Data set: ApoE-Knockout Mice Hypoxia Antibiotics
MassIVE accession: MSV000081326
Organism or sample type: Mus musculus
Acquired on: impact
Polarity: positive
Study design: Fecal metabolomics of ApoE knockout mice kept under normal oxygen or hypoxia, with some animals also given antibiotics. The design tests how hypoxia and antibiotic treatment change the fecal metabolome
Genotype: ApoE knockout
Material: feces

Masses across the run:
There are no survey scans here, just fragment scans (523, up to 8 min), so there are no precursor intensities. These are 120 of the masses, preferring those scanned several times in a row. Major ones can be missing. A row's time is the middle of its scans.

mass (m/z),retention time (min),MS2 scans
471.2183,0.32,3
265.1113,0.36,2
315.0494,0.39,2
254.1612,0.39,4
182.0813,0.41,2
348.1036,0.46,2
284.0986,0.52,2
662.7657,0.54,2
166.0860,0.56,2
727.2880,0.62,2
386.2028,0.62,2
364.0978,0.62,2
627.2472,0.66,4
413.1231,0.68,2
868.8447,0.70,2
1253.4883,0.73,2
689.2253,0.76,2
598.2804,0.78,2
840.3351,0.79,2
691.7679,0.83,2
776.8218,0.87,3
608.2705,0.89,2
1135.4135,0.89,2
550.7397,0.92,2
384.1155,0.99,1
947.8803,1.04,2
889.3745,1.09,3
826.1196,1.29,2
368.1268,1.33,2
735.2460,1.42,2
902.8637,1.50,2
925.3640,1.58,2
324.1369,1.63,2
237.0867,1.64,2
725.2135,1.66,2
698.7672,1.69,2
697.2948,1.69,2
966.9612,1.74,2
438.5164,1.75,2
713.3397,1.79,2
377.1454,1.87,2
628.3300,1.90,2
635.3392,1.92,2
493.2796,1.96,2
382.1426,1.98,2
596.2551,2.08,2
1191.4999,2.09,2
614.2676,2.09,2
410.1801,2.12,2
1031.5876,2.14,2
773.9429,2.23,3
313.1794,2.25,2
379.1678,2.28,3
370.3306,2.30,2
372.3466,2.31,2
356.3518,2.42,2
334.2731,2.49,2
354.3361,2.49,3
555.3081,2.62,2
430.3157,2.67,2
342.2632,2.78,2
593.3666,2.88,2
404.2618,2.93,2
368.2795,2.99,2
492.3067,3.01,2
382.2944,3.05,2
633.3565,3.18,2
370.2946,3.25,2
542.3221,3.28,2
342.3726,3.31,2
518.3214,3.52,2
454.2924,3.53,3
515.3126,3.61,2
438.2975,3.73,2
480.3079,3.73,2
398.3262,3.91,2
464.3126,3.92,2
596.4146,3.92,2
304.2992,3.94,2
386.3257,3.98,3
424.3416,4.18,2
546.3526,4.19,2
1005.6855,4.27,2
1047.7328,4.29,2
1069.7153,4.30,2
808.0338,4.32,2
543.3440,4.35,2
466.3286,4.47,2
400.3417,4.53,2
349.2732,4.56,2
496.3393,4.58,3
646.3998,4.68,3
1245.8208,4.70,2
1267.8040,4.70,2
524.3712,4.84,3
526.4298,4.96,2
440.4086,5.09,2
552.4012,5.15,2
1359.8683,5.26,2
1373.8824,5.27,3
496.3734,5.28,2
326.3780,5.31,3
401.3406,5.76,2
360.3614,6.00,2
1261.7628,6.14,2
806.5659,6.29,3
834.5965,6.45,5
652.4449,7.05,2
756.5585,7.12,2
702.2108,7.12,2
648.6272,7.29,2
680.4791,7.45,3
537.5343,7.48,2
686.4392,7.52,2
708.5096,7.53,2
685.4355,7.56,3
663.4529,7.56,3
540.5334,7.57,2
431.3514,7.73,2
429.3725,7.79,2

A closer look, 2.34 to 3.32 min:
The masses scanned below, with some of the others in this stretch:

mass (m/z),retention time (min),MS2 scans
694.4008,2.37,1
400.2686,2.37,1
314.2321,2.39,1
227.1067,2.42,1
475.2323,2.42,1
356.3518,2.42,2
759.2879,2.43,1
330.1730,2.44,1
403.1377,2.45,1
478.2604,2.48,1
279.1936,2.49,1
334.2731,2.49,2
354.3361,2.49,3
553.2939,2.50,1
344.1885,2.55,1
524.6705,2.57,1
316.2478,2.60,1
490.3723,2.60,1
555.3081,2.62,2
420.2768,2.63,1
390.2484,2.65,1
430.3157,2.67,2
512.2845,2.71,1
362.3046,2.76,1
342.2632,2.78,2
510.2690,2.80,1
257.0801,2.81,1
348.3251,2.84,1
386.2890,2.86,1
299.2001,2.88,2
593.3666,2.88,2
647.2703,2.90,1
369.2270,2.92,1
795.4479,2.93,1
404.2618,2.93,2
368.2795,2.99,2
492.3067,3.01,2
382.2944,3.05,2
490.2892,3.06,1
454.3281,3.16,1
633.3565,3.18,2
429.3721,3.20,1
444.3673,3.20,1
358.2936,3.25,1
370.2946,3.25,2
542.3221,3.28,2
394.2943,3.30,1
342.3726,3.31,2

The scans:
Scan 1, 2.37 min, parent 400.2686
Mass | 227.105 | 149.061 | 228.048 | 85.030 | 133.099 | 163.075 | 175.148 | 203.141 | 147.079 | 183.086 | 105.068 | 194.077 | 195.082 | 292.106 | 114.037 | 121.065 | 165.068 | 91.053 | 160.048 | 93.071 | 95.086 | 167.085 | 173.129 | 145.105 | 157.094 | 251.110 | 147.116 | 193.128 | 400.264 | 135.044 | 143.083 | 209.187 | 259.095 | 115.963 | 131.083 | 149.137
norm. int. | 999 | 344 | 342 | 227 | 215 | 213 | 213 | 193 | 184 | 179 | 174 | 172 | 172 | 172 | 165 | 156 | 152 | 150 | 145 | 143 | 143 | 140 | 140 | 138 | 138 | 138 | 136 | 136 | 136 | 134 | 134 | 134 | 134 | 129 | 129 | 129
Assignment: Tentative composition C21H38NO6+. Much of the strong signal is not assigned to this ion.

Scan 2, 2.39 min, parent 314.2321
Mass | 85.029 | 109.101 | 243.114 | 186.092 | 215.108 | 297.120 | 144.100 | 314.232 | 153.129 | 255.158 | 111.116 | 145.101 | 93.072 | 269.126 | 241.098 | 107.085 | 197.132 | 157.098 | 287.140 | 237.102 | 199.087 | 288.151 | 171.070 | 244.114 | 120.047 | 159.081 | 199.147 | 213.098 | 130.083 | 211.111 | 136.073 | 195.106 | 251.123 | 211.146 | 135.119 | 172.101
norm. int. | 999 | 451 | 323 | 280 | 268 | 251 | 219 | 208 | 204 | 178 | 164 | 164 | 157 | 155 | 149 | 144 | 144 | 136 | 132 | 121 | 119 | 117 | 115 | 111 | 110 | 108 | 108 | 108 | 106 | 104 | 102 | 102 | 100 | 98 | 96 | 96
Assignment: Ion formula C17H32NO4+; adduct and structure open.

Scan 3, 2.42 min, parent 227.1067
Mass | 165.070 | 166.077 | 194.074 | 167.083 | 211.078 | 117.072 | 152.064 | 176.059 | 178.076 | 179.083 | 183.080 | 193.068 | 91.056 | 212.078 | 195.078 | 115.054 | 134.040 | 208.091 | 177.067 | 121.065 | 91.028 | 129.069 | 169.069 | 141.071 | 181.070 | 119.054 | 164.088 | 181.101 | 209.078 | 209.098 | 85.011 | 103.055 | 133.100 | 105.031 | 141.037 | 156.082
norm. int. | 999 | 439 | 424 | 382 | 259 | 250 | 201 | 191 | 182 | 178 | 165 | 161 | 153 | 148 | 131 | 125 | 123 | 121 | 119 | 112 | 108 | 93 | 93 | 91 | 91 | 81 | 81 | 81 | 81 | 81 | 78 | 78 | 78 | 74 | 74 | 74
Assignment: Ion formula C15H15O2+; adduct and structure open. This scan alone may not settle the call. Much of the strong signal is not assigned to this ion.

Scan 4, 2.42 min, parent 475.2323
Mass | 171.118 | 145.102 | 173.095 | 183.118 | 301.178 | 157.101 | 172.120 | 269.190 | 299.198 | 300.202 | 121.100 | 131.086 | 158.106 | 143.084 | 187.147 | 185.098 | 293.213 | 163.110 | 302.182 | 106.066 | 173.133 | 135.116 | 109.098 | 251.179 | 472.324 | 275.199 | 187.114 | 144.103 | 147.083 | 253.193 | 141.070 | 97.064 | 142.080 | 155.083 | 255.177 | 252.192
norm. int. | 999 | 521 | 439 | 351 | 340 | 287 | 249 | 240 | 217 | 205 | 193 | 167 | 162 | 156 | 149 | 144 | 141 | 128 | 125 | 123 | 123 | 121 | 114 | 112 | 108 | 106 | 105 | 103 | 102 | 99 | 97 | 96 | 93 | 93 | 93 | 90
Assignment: Ion formula C26H35O8+; adduct and structure open. This scan alone may not settle the call. Estimated probability 0.93.
Peak assignments:
97.064 C6H9O+
121.100 C9H13+
131.086 C10H11+
135.116 C10H15+
141.070 C11H9+
143.084 C11H11+
145.102 C11H13+
157.101 C12H13+
171.118 C13H15+
173.095 C12H13O+
183.118 C14H15+
187.147 C14H19+
251.179 C19H23+
269.190 C19H25O+

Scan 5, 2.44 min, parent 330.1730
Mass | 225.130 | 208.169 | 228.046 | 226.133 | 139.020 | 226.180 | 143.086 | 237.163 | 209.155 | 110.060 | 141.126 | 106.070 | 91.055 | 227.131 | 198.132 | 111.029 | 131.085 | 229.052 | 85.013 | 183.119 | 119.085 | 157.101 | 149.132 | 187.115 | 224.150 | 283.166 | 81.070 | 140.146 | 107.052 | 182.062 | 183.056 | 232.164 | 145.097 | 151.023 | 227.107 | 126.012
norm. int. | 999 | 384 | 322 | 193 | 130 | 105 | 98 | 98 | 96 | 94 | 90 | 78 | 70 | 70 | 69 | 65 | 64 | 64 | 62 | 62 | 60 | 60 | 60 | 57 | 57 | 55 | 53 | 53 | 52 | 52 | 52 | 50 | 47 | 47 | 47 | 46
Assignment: Tentative composition C16H28NO4S+. This scan alone may not settle the call. Estimated probability 0.75.
Peak assignments:
81.070 C6H9+
91.055 C7H7+
107.052 C4H11OS+
110.060 C6H8NO+
119.085 C9H11+
131.085 C10H11+
139.020 C7H7OS+
143.086 C11H11+
149.132 C11H17+
157.101 C12H13+
182.062 C9H12NOS+
187.115 C10H19OS+
208.169 C13H22NO+
225.130 C13H21OS+
226.180 C13H24NO2+

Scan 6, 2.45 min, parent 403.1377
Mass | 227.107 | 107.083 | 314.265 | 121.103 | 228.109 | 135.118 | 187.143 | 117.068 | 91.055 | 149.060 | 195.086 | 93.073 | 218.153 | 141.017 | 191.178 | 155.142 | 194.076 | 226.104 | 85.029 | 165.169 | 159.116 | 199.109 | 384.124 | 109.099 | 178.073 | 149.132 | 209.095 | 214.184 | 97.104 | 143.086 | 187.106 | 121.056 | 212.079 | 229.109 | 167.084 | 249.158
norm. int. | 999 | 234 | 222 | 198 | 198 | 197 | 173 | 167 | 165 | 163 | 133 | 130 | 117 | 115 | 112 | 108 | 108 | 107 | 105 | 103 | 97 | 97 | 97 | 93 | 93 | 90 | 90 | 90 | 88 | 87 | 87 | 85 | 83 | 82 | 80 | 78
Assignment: Tentative composition C21H23O8+.

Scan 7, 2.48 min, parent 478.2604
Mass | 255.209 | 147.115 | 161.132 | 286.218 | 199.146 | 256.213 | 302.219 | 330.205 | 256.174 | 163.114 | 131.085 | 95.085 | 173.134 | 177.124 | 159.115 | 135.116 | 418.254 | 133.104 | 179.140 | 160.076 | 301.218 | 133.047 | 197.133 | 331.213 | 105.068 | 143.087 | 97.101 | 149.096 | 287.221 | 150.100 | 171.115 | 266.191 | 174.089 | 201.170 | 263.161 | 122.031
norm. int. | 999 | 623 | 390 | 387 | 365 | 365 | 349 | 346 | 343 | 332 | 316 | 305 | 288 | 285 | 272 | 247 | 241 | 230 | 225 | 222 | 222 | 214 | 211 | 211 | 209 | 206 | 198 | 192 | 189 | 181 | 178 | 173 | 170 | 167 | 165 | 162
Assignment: Ion formula C26H40NO5S+; adduct and structure open. This scan alone may not settle the call.

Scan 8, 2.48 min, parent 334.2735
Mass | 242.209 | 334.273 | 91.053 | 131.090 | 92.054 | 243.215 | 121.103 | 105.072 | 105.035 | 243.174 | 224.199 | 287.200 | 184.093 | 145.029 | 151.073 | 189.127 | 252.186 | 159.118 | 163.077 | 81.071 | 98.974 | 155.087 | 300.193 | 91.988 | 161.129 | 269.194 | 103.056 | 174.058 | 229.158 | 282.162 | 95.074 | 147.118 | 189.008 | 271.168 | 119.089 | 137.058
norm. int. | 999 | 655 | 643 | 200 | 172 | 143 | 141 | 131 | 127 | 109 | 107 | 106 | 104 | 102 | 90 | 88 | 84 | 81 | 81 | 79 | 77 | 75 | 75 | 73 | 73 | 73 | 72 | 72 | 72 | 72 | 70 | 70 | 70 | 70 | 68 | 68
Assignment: Tentative composition C21H36NO2+.

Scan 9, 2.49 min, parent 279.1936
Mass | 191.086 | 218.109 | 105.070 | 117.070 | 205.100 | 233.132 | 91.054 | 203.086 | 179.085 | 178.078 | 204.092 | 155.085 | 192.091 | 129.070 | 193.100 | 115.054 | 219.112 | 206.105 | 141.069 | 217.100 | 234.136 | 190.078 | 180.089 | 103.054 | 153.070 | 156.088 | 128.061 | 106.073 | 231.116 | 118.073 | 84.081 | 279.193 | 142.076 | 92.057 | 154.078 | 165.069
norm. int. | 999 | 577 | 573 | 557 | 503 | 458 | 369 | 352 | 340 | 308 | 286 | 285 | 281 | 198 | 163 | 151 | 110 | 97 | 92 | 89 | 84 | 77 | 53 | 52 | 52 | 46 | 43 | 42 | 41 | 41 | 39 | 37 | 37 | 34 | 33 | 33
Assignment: Fragments with one fitting formula: 117.070 C9H9+, 105.070 C8H9+, 103.054 C8H7+. Formula: undetermined. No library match.

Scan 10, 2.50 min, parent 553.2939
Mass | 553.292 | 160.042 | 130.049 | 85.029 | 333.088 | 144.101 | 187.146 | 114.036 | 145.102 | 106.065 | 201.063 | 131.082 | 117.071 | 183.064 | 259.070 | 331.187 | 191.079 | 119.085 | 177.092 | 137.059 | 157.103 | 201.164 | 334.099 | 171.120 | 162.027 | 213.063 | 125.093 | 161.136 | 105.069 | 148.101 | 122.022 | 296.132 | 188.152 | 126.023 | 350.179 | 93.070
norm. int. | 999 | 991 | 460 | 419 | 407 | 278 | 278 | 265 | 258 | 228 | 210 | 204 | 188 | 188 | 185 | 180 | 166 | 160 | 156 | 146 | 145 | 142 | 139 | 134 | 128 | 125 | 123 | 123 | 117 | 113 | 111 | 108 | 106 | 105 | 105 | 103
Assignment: Fragments with one fitting formula: 130.049 C5H8NO3+, 119.085 C9H11+, 106.065 C7H8N+, 105.069 C8H9+, 93.070 C7H9+. Formula: undetermined. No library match.

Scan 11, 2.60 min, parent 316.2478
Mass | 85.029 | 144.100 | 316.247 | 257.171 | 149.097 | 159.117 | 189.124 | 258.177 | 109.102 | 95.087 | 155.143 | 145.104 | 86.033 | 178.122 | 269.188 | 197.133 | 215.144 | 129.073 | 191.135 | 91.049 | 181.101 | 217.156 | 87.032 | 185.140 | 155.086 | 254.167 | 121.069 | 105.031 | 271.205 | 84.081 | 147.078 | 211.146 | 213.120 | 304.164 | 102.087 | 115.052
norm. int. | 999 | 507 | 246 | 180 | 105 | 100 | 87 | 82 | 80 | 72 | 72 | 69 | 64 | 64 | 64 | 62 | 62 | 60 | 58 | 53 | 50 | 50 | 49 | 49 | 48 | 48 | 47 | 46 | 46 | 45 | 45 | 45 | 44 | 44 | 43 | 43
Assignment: Ion formula C17H34NO4+; adduct and structure open. Estimated probability 0.99. Likely class: Fatty Acyls.
Peak assignments:
84.081 C5H10N+
85.029 C4H5O2+
109.102 C8H13+
155.086 C12H11+
155.143 C10H19O+
159.117 C12H15+
316.247 C17H34NO4+ precursor

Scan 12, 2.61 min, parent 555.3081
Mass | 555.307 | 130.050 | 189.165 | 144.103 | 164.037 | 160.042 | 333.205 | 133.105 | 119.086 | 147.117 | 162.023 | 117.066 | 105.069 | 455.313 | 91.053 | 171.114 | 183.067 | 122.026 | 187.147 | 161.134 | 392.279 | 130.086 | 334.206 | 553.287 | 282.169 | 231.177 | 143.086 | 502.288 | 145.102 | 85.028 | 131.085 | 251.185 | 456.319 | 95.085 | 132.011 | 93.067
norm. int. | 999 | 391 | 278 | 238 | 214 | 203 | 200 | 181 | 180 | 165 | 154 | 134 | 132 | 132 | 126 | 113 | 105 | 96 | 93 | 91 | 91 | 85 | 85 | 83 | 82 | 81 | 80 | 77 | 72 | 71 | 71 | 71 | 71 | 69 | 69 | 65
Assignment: Tentative composition C28H47N2O7S+. This scan alone may not settle the call. Estimated probability 0.78.
Peak assignments:
85.028 C4H5O2+
91.053 C7H7+
95.085 C7H11+
105.069 C8H9+
117.066 C4H9N2O2+
119.086 C9H11+
130.050 C5H8NO3+
130.086 C6H12NO2+
131.085 C10H11+
132.011 C4H6NO2S+
133.105 C7H17S+
143.086 C11H11+
144.103 C7H14NO2+
145.102 C11H13+
147.117 C11H15+
160.042 C6H10NO2S+
164.037 C5H10NO3S+
183.067 C12H9NO+•
187.147 C14H19+
231.177 C13H27OS+
251.185 C12H27O5+
282.169 C15H24NO4+
333.205 C20H29O4+
392.279 C23H38NO4+
456.319 C24H44N2O6+•
555.307 C28H47N2O7S+ precursor

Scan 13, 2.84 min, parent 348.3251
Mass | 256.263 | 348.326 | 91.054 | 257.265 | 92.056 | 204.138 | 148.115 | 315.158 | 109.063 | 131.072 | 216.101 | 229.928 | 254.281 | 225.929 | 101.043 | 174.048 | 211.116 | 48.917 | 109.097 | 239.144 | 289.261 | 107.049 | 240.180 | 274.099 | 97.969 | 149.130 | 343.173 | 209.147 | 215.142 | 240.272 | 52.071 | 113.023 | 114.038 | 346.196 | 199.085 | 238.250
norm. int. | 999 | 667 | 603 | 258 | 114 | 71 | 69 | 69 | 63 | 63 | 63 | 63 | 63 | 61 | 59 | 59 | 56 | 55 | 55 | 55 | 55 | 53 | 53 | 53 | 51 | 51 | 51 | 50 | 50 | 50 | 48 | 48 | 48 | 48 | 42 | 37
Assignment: Ion formula C23H42NO+; adduct and structure open. Estimated probability 0.90.
Peak assignments:
91.054 C7H7+
107.049 C7H7O+
256.263 C16H34NO+ loss of C7H8
348.326 C23H42NO+ precursor

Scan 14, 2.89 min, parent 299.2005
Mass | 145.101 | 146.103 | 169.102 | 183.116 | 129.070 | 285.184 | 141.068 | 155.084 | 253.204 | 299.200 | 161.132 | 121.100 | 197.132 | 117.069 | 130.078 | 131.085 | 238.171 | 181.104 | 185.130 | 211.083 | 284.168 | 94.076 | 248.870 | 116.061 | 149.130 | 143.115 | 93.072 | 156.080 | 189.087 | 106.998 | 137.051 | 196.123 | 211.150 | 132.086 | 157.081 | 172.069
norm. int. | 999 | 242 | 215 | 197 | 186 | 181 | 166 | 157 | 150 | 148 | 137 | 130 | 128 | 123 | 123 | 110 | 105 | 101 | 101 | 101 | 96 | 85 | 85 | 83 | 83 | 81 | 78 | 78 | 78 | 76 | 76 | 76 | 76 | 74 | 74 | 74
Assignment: Tentative composition C20H27O2+. Estimated probability 0.84.
Structure candidates, most likely first:
CC(C)(O)c1ccc2c(c1)CCC1C(C)(C(=O)O)CCCC21C as [M+H-H2O]+: 0.17
C=C(C)c1ccc2c(c1)CCC1C(C)(C(=O)O)CCCC21C as [M+H]+: 0.05
CC12CCC3C4CCC(=O)C=C4C=CC3C1CCC2CC=O as [M+H]+: 0.04
none of these: 0.74
Peak assignments:
117.069 C9H9+
121.100 C9H13+
129.070 C10H9+
130.078 C10H10+•
131.085 C10H11+
145.101 C11H13+
161.132 C12H17+
169.102 C13H13+
183.116 C14H15+
197.132 C15H17+
238.171 C18H22+•
285.184 C19H25O2+ loss of CH2
299.200 C20H27O2+ precursor

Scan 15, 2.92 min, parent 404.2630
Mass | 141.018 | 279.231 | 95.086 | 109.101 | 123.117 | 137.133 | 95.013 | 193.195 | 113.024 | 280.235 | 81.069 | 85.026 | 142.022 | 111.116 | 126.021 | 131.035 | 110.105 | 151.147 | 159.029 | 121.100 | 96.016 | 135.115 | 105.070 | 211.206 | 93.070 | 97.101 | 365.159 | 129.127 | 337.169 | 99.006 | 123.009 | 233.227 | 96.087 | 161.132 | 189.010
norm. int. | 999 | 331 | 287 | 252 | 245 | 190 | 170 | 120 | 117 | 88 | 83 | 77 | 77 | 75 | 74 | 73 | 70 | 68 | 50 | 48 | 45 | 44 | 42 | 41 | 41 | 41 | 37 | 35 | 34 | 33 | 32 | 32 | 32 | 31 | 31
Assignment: C20H38NO7+; most likely C20H34O7 as [M+NH4]+. No structure assigned. This scan alone may not settle the call. Estimated probability 0.73.
Structure candidates for C20H34O7 [M+NH4]+, most likely first:
CCCCCCCCCCCCCC(=O)OCC(O)C1OC(=O)C(O)=C1O: 0.29
CCCCCCCCCCCCOC1=C(O)C(C(O)COC(C)=O)OC1=O: 0.04
none of these: 0.67
Peak assignments:
81.069 C6H9+
93.070 C7H9+
95.013 C5H3O2+
95.086 C7H11+
97.101 C7H13+
105.070 C8H9+
109.101 C8H13+
111.116 C8H15+
113.024 C5H5O3+
121.100 C9H13+
123.117 C9H15+
137.133 C10H17+
141.018 C6H5O4+
151.147 C11H19+
159.029 C6H7O5+
193.195 C14H25+
211.206 C14H27O+
279.231 C18H31O2+

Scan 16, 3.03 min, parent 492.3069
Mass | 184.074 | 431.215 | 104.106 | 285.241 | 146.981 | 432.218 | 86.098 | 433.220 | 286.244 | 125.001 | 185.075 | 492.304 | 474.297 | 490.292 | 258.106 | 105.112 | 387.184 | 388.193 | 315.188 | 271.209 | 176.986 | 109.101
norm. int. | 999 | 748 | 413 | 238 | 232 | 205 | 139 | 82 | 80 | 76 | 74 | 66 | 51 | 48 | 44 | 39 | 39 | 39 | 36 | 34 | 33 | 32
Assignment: Tentatively the lipid LPC 16:2 (C24H46NO7P, [M+H]+). Estimated probability 0.51.
Peak assignments:
104.106 C5H14NO+
184.074 C5H15NO4P+
285.241 C17H33O3+
474.297 C24H45NO6P+ loss of H2O
492.304 C24H47NO7P+ precursor

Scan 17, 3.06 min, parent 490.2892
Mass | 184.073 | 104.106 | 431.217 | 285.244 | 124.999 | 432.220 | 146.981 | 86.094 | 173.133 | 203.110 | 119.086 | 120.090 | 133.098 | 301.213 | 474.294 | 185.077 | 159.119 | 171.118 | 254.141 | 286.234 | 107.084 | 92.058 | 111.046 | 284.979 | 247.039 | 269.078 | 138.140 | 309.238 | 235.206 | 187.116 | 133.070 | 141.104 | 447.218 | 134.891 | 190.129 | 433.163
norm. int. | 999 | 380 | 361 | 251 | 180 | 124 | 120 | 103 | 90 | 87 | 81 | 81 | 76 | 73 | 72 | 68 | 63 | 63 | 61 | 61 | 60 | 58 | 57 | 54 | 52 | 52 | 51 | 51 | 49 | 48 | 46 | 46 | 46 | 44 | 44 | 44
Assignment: Ion formula C22H46NNaO7P+; adduct and structure open. Estimated probability 1.00. Likely class: Glycerophospholipids.
Peak assignments:
104.106 C5H14NO+
107.084 C8H11+
119.086 C9H11+
146.981 C2H5NaO4P+
173.133 C13H17+
235.206 C16H27O+
285.244 C20H31N+•
431.217 C19H37NaO7P+ loss of C3H9N

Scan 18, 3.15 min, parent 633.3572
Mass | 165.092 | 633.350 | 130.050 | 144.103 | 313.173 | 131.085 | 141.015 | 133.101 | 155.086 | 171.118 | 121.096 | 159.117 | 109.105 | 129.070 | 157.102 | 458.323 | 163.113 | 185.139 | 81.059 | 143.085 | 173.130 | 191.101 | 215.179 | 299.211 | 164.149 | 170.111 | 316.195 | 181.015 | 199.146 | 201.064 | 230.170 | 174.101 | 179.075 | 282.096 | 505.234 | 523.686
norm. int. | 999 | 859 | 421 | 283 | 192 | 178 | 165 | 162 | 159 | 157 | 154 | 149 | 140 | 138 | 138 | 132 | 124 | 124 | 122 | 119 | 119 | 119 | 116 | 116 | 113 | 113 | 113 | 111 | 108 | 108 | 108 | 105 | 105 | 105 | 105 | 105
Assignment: Fragments with one fitting formula: 159.117 C12H15+, 133.101 C10H13+, 131.085 C10H11+, 130.050 C5H8NO3+, 129.070 C10H9+. Formula: undetermined. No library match.

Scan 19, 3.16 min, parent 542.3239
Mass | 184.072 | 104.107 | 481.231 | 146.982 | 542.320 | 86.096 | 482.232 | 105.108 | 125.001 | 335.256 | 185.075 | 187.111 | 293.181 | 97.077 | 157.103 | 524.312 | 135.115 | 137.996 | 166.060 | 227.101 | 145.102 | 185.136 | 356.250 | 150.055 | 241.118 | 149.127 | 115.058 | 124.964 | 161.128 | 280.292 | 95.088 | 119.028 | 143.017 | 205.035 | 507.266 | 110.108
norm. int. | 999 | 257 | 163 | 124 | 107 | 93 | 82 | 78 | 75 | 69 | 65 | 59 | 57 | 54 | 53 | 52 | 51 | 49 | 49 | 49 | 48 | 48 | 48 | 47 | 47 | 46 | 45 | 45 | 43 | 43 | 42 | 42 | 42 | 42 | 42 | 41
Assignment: Tentatively the lipid LPC 20:5 (C28H48NO7P, [M+H]+). Estimated probability 0.66.
Peak assignments:
86.096 C5H12N+
104.107 C5H14NO+
145.102 C11H13+
150.055 C8H8NO2+
184.072 C5H15NO4P+
187.111 C13H15O+
524.312 C28H47NO6P+ loss of H2O
542.320 C28H49NO7P+ precursor

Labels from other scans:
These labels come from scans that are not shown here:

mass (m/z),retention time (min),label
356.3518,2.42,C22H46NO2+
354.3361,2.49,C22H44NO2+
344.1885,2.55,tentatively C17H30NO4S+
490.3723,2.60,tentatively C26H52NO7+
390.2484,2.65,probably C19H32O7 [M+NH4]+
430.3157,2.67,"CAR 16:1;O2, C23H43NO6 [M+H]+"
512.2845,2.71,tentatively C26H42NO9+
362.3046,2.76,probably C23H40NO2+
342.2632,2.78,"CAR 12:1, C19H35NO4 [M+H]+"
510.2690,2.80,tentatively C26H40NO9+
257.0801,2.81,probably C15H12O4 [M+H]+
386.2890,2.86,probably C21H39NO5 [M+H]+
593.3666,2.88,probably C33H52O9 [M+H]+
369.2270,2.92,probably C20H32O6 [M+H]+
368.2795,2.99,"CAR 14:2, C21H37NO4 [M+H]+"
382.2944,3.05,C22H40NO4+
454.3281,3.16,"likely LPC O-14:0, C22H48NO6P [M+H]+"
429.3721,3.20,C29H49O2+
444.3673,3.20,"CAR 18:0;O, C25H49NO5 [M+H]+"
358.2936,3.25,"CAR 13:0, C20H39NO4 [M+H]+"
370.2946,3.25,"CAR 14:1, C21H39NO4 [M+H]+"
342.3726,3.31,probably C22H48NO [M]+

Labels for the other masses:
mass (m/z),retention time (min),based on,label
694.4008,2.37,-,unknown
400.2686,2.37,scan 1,tentatively C21H38NO6+ (the spectrum may be mixed)
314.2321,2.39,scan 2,probably C17H32NO4+
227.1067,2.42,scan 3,probably C15H15O2+ (the spectrum may be mixed)
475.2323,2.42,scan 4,probably C26H35O8+
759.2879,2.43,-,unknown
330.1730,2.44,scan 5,tentatively C16H28NO4S+
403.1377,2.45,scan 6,tentatively C21H23O8+
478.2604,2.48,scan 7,probably C26H40NO5S+
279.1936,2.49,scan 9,unknown
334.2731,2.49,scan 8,tentatively C21H36NO2+
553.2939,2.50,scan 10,unknown
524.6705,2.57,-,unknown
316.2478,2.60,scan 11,C17H34NO4+
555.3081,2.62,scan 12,tentatively C28H47N2O7S+
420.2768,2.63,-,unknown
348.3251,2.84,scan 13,C23H42NO+
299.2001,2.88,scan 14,tentatively C20H27O2+
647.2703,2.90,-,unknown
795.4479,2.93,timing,probably [2M+Na]+ of the molecule that gives 404.2618 (C20H34O7)
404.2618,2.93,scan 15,probably C20H34O7 [M+NH4]+
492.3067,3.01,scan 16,"tentatively LPC 16:2, C24H46NO7P [M+H]+"
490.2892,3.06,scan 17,C22H46NNaO7P+
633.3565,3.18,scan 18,unknown
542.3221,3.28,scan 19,"tentatively LPC 20:5, C28H48NO7P [M+H]+"
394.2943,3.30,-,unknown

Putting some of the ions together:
- At 2.93 min, 2 masses probably come from one molecule, C20H34O7: 404.2618 [M+NH4]+ and 795.4479 [2M+Na]+.